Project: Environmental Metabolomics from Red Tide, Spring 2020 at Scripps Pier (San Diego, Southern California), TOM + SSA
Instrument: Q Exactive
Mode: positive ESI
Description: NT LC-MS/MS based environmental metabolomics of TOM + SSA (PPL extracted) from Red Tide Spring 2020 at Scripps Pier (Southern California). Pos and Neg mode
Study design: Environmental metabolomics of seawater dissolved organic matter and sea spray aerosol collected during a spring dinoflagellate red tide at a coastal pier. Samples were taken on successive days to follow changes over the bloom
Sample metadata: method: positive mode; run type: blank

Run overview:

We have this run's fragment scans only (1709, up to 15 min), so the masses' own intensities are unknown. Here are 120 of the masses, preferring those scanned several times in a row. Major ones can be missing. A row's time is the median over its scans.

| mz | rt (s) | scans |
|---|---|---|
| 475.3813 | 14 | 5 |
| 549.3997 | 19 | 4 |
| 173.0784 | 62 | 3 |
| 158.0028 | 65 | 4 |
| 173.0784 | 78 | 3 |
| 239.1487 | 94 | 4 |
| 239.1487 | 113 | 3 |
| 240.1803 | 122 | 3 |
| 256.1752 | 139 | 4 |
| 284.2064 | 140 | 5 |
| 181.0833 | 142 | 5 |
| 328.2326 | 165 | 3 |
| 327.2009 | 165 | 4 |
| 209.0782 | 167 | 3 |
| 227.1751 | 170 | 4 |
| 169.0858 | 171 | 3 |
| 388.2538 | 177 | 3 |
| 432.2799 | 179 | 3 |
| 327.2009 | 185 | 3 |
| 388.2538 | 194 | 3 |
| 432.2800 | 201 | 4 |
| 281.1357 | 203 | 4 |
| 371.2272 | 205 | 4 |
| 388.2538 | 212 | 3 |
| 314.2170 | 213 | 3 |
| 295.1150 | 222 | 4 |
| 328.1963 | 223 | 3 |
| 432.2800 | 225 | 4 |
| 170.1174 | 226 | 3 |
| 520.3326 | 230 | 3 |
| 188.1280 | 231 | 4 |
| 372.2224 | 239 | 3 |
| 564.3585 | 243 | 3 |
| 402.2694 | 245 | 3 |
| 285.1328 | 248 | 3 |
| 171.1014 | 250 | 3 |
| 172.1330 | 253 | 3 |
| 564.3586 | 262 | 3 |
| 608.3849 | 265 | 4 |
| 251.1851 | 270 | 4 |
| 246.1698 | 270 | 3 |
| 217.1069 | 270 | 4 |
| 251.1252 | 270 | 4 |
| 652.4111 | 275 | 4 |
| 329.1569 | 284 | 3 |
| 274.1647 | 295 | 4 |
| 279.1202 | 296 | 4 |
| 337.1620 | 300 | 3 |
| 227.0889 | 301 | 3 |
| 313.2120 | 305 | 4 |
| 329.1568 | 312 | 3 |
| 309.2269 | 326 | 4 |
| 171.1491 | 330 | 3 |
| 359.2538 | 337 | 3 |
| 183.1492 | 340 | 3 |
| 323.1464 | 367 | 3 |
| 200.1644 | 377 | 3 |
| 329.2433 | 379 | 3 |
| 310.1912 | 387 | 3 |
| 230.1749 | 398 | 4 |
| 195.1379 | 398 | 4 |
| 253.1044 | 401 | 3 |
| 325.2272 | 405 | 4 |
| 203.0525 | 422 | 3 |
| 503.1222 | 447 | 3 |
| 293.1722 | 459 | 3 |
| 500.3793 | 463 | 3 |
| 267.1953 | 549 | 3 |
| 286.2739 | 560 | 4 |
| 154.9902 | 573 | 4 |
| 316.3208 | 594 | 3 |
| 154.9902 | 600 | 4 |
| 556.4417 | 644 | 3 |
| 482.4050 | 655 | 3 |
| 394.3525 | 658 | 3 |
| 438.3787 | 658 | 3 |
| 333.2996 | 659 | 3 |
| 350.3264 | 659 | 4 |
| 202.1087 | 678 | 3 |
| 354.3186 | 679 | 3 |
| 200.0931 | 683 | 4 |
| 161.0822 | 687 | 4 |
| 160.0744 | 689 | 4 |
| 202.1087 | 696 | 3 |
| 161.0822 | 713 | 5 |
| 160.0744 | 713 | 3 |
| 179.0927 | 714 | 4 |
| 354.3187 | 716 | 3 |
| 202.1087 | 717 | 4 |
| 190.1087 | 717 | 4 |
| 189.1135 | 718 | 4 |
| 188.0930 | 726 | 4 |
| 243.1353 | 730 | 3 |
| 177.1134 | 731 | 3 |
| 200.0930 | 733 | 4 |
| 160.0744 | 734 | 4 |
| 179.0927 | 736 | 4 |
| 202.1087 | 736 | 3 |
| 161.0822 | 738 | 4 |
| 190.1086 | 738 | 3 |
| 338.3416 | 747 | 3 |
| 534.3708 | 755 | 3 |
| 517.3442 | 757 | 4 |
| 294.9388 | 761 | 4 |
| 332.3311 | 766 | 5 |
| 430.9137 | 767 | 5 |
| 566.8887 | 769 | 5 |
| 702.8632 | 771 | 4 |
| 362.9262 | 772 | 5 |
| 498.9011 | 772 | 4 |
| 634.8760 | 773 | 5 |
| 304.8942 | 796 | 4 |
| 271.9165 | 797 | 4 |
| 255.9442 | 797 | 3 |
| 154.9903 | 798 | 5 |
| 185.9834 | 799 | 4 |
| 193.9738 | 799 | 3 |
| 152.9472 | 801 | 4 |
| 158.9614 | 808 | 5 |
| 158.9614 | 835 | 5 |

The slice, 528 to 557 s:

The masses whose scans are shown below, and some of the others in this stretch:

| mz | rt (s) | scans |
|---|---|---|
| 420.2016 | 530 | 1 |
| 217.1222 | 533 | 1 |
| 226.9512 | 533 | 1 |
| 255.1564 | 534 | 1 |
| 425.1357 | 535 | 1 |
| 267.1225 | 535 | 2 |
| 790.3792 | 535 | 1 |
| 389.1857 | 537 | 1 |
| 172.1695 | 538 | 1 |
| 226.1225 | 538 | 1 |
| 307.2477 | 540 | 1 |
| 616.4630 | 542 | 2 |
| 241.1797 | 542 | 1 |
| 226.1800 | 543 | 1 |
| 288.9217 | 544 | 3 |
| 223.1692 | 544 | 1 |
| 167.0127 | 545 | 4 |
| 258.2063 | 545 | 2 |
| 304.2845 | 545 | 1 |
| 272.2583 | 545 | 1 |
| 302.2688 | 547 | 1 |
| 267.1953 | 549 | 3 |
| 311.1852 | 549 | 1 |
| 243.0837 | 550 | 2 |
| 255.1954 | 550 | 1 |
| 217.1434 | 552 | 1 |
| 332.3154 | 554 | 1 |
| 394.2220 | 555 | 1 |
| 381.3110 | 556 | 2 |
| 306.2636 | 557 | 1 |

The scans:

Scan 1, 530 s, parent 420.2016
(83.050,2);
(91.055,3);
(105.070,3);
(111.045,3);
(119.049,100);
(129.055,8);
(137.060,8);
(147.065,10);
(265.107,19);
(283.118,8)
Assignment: Likely formula C22H26O7 ([M+NH4]+, ion C22H30NO7+). Class: Benzene and substituted derivatives.
Annotated peaks:
283.118 = C14H19O6+
265.107 = C14H17O5+
147.065 = C6H11O4+
137.060 = C8H9O2+
129.055 = C6H9O3+
119.049 = C8H7O+

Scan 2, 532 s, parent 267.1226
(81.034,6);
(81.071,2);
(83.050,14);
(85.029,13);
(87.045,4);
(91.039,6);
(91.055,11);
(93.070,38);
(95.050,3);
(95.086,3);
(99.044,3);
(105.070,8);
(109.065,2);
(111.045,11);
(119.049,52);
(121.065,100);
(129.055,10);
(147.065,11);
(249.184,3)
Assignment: The ion is C14H19O5+.
Annotated peaks:
147.065 = C6H11O4+
129.055 = C6H9O3+
121.065 = C8H9O+
119.049 = C8H7O+
111.045 = C6H7O2+
105.070 = C8H9+
93.070 = C7H9+
91.055 = C7H7+
91.039 = C3H7O3+
87.045 = C4H7O2+
85.029 = C4H5O2+
83.050 = C5H7O+
81.034 = C5H5O+

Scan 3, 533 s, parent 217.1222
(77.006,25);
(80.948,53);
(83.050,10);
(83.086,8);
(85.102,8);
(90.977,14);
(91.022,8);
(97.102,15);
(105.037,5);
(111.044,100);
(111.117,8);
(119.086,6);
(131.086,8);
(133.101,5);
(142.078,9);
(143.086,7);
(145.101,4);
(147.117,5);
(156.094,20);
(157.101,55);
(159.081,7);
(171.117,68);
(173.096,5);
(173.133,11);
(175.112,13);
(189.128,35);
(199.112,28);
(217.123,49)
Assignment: The ion is C14H17O2+.
Annotated peaks:
217.123 = precursor
199.112 = C14H15O+ (H2O lost)
189.128 = C13H17O+ (CO lost)
175.112 = C12H15O+ (C2H2O lost)
173.133 = C13H17+ (CO2 lost)
173.096 = C12H13O+ (C2H4O lost)
171.117 = C13H15+ (CH2O2 lost)
159.081 = C11H11O+ (C3H6O lost)
157.101 = C12H13+ (C2H4O2 lost)
156.094 = C12H12+•
147.117 = C11H15+ (C3H2O2 lost)
145.101 = C11H13+ (C3H4O2 lost)
143.086 = C11H11+ (C3H6O2 lost)
133.101 = C10H13+ (C4H4O2 lost)
131.086 = C10H11+ (C4H6O2 lost)
119.086 = C9H11+ (C5H6O2 lost)
111.044 = C6H7O2+
97.102 = C7H13+
85.102 = C6H13+
83.086 = C6H11+
83.050 = C5H7O+

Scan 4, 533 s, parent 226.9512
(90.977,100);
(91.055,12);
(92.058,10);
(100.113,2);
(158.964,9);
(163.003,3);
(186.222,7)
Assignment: Reads as salt cluster ion.

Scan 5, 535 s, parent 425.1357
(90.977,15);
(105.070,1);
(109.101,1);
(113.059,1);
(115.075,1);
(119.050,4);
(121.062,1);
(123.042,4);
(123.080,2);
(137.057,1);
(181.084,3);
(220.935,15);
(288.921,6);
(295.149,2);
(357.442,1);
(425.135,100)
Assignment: Best ion formula, uncertain: C22H26KO6+. Another ion of the same compound would help confirm this.

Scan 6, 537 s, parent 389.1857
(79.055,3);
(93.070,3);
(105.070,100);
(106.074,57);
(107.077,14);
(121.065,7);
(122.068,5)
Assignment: Level 4: C24H24N2O3 | [M+H]+.
Annotated peaks:
121.065 = C8H9O+
105.070 = C8H9+

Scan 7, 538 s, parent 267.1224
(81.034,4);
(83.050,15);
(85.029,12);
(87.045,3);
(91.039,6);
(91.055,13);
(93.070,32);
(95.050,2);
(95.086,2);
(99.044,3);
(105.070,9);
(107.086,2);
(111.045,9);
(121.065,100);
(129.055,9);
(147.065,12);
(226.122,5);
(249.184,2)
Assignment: The ion is C14H19O5+.
Annotated peaks:
147.065 = C6H11O4+
129.055 = C6H9O3+
121.065 = C8H9O+
111.045 = C6H7O2+
105.070 = C8H9+
93.070 = C7H9+
91.055 = C7H7+
91.039 = C3H7O3+
85.029 = C4H5O2+
83.050 = C5H7O+
81.034 = C5H5O+

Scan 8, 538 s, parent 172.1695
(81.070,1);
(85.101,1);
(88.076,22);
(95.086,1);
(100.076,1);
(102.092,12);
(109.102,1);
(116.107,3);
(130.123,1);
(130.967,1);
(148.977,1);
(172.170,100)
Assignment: Likely formula C10H21NO ([M+H]+, ion C10H22NO+).
Structure candidates for C10H21NO [M+H]+, most likely first:
0.12 Decanamide, CCCCCCCCCC(N)=O
0.07 N,N-Dimethyloctanamide, CCCCCCCC(=O)N(C)C
0.81 not listed
Annotated peaks:
172.170 = precursor
116.107 = C6H14NO+ (C4H8 lost)
109.102 = C8H13+
102.092 = C5H12NO+ (C5H10 lost)
88.076 = C4H10NO+ (C6H12 lost)

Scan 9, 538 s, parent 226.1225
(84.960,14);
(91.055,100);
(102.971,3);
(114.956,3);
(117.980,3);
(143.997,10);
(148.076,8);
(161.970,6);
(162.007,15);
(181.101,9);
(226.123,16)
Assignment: Best ion formula, uncertain: C15H16NO+.
Annotated peaks:
226.123 = precursor
181.101 = C14H13+ (CH3NO lost)
148.076 = C9H10NO+ (C6H6 lost)
91.055 = C7H7+

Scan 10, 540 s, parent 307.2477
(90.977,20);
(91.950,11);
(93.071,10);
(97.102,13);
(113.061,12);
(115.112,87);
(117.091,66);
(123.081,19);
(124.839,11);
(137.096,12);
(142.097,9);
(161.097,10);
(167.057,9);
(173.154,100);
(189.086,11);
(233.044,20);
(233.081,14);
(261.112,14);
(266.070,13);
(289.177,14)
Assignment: Likely formula C16H34O5 ([M+H]+, ion C16H35O5+).
Structure candidates for C16H34O5 [M+H]+, most likely first:
0.35 3-[3-[3-(3-butoxypropoxy)propoxy]propoxy]propan-1-ol, CCCCOCCCOCCCOCCCOCCCO
0.16 2-[2-[2-(2-butoxypropoxy)propoxy]propoxy]propan-1-ol, CCCCOC(C)COC(C)COC(C)COC(C)CO
0.05 CCCCOCC(C)OCC(C)OCC(C)OCC(C)O
0.44 not listed
Annotated peaks:
173.154 = C10H21O2+
137.096 = C9H13O+
123.081 = C8H11O+
117.091 = C6H13O2+
115.112 = C7H15O+
113.061 = C6H9O2+
97.102 = C7H13+
93.071 = C7H9+

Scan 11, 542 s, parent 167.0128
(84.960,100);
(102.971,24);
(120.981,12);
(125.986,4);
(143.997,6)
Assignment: Reads as inorganic or metal-containing ion.

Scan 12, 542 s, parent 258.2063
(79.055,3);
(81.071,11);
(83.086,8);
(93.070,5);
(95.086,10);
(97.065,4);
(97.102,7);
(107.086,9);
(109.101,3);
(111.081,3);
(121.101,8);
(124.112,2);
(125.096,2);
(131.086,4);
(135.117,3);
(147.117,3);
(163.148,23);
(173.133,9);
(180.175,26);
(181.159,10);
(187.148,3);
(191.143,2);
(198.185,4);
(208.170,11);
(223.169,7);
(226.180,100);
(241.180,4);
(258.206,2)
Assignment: Likely formula C14H27NO3 ([M+H]+, ion C14H28NO3+). Class: Fatty Acyls.
Structure candidates for C14H27NO3 [M+H]+, most likely first:
0.09 COC(=O)CCCCCCCCCCCC(N)=O (in silico)
0.03 14-amino-14-oxotetradecanoic acid, NC(=O)CCCCCCCCCCCCC(=O)O (in silico)
0.88 not listed
Annotated peaks:
258.206 = precursor
226.180 = C13H24NO2+ (CH4O lost)
223.169 = C14H23O2+ (H2O + NH3 lost)
208.170 = C13H22NO+
198.185 = C12H24NO+ (C2H4O2 lost)
181.159 = C12H21O+ (C2H7NO2 lost)
180.175 = C12H22N+ (C2H6O3 lost)
173.133 = C13H17+
163.148 = C12H19+
121.101 = C9H13+
107.086 = C8H11+
97.102 = C7H13+
97.065 = C6H9O+
95.086 = C7H11+
93.070 = C7H9+
83.086 = C6H11+
81.071 = C6H9+

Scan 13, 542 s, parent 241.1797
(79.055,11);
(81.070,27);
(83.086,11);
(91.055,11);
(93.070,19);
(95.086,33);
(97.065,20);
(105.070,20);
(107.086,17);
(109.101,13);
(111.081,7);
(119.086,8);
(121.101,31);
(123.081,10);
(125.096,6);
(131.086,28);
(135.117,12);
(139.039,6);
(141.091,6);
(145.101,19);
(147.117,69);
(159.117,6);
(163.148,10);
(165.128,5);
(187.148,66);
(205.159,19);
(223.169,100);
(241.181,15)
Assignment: Appears at about the same time as scan 12, and together they fit one molecule, C14H27NO3, as [M+H]+ there and [M+H-NH3]+ here. Going by this scan only: Tentatively the lipid FA 14:2;O (C14H24O3, [M+H]+).
Annotated peaks:
241.181 = precursor
223.169 = C14H23O2+ (H2O lost)
205.159 = C14H21O+ (2 H2O lost)
187.148 = C14H19+ (3 H2O lost)
165.128 = C11H17O+ (C3H8O2 lost)
159.117 = C12H15+
147.117 = C11H15+
145.101 = C11H13+
141.091 = C8H13O2+
135.117 = C10H15+
131.086 = C10H11+
125.096 = C8H13O+
123.081 = C8H11O+
121.101 = C9H13+
119.086 = C9H11+
111.081 = C7H11O+
109.101 = C8H13+
107.086 = C8H11+
105.070 = C8H9+
97.065 = C6H9O+
95.086 = C7H11+
93.070 = C7H9+
91.055 = C7H7+
83.086 = C6H11+
81.070 = C6H9+
79.055 = C6H7+

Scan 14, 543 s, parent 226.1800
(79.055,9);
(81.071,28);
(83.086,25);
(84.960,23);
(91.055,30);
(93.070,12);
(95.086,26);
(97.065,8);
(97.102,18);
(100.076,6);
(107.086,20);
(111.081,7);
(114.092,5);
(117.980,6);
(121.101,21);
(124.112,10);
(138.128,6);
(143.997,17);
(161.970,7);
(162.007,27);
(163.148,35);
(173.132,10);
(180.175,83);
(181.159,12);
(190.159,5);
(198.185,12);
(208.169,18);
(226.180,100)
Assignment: The ion is C13H24NO2+.
Structure candidates, most likely first:
0.07 13-amino-13-oxotridecanoic acid, NC(=O)CCCCCCCCCCCC(=O)O as [M+H-H2O]+ (in silico)
0.04 12-cyanododecanoic acid, N#CCCCCCCCCCCCC(=O)O as [M+H]+
0.89 not listed
Annotated peaks:
226.180 = precursor
208.169 = C13H22NO+ (H2O lost)
198.185 = C12H24NO+ (CO lost)
190.159 = C13H20N+ (2 H2O lost)
181.159 = C12H21O+ (CH3NO lost)
180.175 = C12H22N+ (CH2O2 lost)
173.132 = C13H17+ (2 H2O + NH3 lost)
163.148 = C12H19+ (CH5NO2 lost)
138.128 = C9H16N+ (C4H8O2 lost)
124.112 = C8H14N+
121.101 = C9H13+
114.092 = C6H12NO+
111.081 = C7H11O+
107.086 = C8H11+
100.076 = C5H10NO+
97.102 = C7H13+
97.065 = C6H9O+
95.086 = C7H11+
93.070 = C7H9+
91.055 = C7H7+
83.086 = C6H11+
81.071 = C6H9+
79.055 = C6H7+

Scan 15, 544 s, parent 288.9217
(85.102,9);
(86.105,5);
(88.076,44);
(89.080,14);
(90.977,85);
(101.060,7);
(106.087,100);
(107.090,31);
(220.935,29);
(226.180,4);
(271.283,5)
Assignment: Reads as inorganic or metal-containing ion. A better scan would help confirm this.

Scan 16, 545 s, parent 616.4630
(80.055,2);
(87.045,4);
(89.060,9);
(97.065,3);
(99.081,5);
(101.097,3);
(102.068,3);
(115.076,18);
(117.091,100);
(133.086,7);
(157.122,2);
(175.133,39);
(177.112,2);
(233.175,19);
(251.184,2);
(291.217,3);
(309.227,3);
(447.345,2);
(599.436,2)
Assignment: [M+NH4]+ of C30H62O11: PPG (10), CC(O)COC(C)COC(C)COC(C)COC(C)COC(C)COC(C)COC(C)COC(C)COC(C)CO, or an isomer much like it.
Structure candidates for C30H62O11 [M+NH4]+, most likely first:
0.48 PPG (10), CC(O)COC(C)COC(C)COC(C)COC(C)COC(C)COC(C)COC(C)COC(C)COC(C)CO
0.10 CC(O)COC(C)COC(C)COC(C)COC(C)COCC(C)OCC(C)OCC(C)OCC(C)OCC(C)O
0.42 not listed
Annotated peaks:
233.175 = C12H25O4+
175.133 = C9H19O3+
133.086 = C6H13O3+
117.091 = C6H13O2+
115.076 = C6H11O2+
99.081 = C6H11O+
89.060 = C4H9O2+
87.045 = C4H7O2+

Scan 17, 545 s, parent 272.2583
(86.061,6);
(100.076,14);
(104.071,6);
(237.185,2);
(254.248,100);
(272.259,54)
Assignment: Likely formula C16H33NO2 ([M+H]+, ion C16H34NO2+).
Structure candidates for C16H33NO2 [M+H]+, most likely first:
0.11 CCCCCCCCCCCCN1CCOC(O)C1 (in silico)
0.89 not listed
Annotated peaks:
272.259 = precursor
254.248 = C16H32NO+ (H2O lost)
104.071 = C4H10NO2+
100.076 = C5H10NO+
86.061 = C4H8NO+

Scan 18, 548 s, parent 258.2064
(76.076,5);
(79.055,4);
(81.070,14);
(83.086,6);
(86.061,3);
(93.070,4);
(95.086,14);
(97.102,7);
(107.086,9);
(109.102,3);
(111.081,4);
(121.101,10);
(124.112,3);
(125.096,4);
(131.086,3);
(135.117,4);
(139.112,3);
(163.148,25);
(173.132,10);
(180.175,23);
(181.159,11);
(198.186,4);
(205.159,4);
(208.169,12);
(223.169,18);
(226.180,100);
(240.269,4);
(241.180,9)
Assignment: Comes out with scan 13, and together they fit one molecule, C14H24O3, as [M+H]+ there and [M+NH4]+ here. So this ion is probably C14H28NO3+.
Structure candidates for C14H27NO3 [M+H]+, most likely first:
0.09 COC(=O)CCCCCCCCCCCC(N)=O (in silico)
0.03 14-amino-14-oxotetradecanoic acid, NC(=O)CCCCCCCCCCCCC(=O)O (in silico)
0.88 not listed
Annotated peaks:
241.180 = C14H25O3+ (NH3 lost)
226.180 = C13H24NO2+ (CH4O lost)
223.169 = C14H23O2+ (H2O + NH3 lost)
205.159 = C14H21O+ (2 H2O + NH3 lost)
181.159 = C12H21O+ (C2H7NO2 lost)
180.175 = C12H22N+ (C2H6O3 lost)
173.132 = C13H17+
163.148 = C12H19+
121.101 = C9H13+
111.081 = C7H11O+
107.086 = C8H11+
97.102 = C7H13+
95.086 = C7H11+
93.070 = C7H9+
83.086 = C6H11+
81.070 = C6H9+
76.076 = C3H10NO+

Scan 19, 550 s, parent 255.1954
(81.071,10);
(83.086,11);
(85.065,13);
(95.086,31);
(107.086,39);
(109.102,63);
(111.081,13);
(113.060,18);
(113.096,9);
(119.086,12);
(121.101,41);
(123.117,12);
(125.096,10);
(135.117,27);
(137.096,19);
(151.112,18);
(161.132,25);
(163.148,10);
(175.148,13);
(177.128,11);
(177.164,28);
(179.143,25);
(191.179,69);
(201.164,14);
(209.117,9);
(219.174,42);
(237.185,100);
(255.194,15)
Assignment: The ion is C15H27O3+.
Annotated peaks:
255.194 = precursor
237.185 = C15H25O2+ (H2O lost)
219.174 = C15H23O+ (2 H2O lost)
201.164 = C15H21+ (3 H2O lost)
191.179 = C14H23+ (CH2O2 + H2O lost)
179.143 = C12H19O+ (C3H8O2 lost)
177.164 = C13H21+ (C2H6O3 lost)
177.128 = C12H17O+
175.148 = C13H19+
163.148 = C12H19+ (C3H8O3 lost)
161.132 = C12H17+
151.112 = C10H15O+
137.096 = C9H13O+
135.117 = C10H15+
125.096 = C8H13O+
123.117 = C9H15+
121.101 = C9H13+
119.086 = C9H11+
113.096 = C7H13O+
113.060 = C6H9O2+
111.081 = C7H11O+
109.102 = C8H13+
107.086 = C8H11+
95.086 = C7H11+
85.065 = C5H9O+
83.086 = C6H11+
81.071 = C6H9+

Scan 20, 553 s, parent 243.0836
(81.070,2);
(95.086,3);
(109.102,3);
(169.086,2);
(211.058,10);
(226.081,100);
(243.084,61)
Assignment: Likely formula C15H14OS ([M+H]+, ion C15H15OS+).
Structure candidates for C15H14OS [M+H]+, most likely first:
0.10 9,9-dimethylthioxanthene 10-oxide, CC1(C)c2ccccc2S(=O)c2ccccc21
0.07 2,7-dimethyl-9H-thioxanthene 10-oxide, Cc1ccc2c(c1)Cc1cc(C)ccc1S2=O
0.04 2-ethyl-8-methyldibenzothiophene 5-oxide, CCc1ccc2c(c1)-c1cc(C)ccc1S2=O
0.04 1,2-dimethyl-9H-thioxanthene 10-oxide, Cc1ccc2c(c1C)Cc1ccccc1S2=O
0.75 not listed
Annotated peaks:
243.084 = precursor
226.081 = C15H14S+•
211.058 = C14H11S+ (CH4O lost)

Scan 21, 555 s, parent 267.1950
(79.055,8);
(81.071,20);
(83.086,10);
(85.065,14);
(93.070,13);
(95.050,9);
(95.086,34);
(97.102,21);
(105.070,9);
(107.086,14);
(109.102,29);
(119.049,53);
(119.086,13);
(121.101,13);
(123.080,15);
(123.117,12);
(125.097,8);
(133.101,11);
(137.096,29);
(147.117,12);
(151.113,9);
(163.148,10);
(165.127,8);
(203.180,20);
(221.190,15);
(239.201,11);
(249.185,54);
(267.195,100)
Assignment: Mass differences fit H2O to 249.185, CO to 239.201, CH2O2 to 221.190, CH2O2 + H2O to 203.180. Low-mass fragments fit 165.127 C11H17O+, 163.148 C12H19+, 151.113 C10H15O+, 147.117 C11H15+, 137.096 C9H13O+, 133.101 C10H13+, 125.097 C8H13O+, 123.117 C9H15+, 121.101 C9H13+, 119.086 C9H11+, 109.102 C8H13+, 107.086 C8H11+, 105.070 C8H9+, 97.102 C7H13+, 95.086 C7H11+, 95.050 C6H7O+, 93.070 C7H9+, 85.065 C5H9O+, 83.086 C6H11+, 81.071 C6H9+, 79.055 C6H7+.

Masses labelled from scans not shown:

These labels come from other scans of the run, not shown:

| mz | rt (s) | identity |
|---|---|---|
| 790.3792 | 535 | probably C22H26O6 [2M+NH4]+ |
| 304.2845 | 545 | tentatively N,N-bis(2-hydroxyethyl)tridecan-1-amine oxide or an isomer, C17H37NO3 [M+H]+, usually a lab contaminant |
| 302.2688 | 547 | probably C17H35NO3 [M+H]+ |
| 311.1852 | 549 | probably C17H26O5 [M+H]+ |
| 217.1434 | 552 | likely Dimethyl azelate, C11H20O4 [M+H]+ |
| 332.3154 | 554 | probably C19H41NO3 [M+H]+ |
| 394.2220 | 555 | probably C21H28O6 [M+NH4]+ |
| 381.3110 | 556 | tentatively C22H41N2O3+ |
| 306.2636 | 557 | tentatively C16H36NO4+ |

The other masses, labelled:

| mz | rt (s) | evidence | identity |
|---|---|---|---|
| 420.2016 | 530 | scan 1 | probably C22H26O7 [M+NH4]+ |
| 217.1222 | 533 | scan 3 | C14H17O2+ |
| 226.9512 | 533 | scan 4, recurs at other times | probably a salt cluster ion (perhaps background, or a peak's tail) |
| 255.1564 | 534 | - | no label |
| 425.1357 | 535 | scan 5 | tentatively C22H26KO6+ |
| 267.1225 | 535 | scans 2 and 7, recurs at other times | C14H19O5+ (perhaps background, or a peak's tail) |
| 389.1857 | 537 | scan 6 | probably C24H24N2O3 [M+H]+ |
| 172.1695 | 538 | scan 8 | probably C10H21NO [M+H]+ |
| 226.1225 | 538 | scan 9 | tentatively C15H16NO+ |
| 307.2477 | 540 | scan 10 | probably C16H34O5 [M+H]+ |
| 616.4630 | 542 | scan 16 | PPG (10) or an isomer, C30H62O11 [M+NH4]+, usually a lab contaminant |
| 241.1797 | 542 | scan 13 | tentatively FA 14:2;O, C14H24O3 [M+H]+ |
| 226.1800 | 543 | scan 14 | C13H24NO2+ |
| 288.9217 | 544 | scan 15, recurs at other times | probably an inorganic or metal-containing ion (perhaps background, or a peak's tail) |
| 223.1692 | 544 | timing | probably [M+H-H2O]+ of the molecule that gives 241.1797 (tentatively FA 14:2;O) |
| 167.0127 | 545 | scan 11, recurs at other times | probably an inorganic or metal-containing ion (perhaps background, or a peak's tail) |
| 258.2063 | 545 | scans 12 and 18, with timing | probably [M+NH4]+ of the molecule that gives 241.1797 (tentatively FA 14:2;O) |
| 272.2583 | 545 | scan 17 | probably C16H33NO2 [M+H]+ |
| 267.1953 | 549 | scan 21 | no label |
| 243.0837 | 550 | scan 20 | probably C15H14OS [M+H]+ |
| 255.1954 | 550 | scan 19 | C15H27O3+ |

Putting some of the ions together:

- At 542 s, 3 masses probably come from one molecule, tentatively FA 14:2;O (C14H24O3): 241.1797 [M+H]+, 258.2063 [M+NH4]+ and 223.1692 [M+H-H2O]+.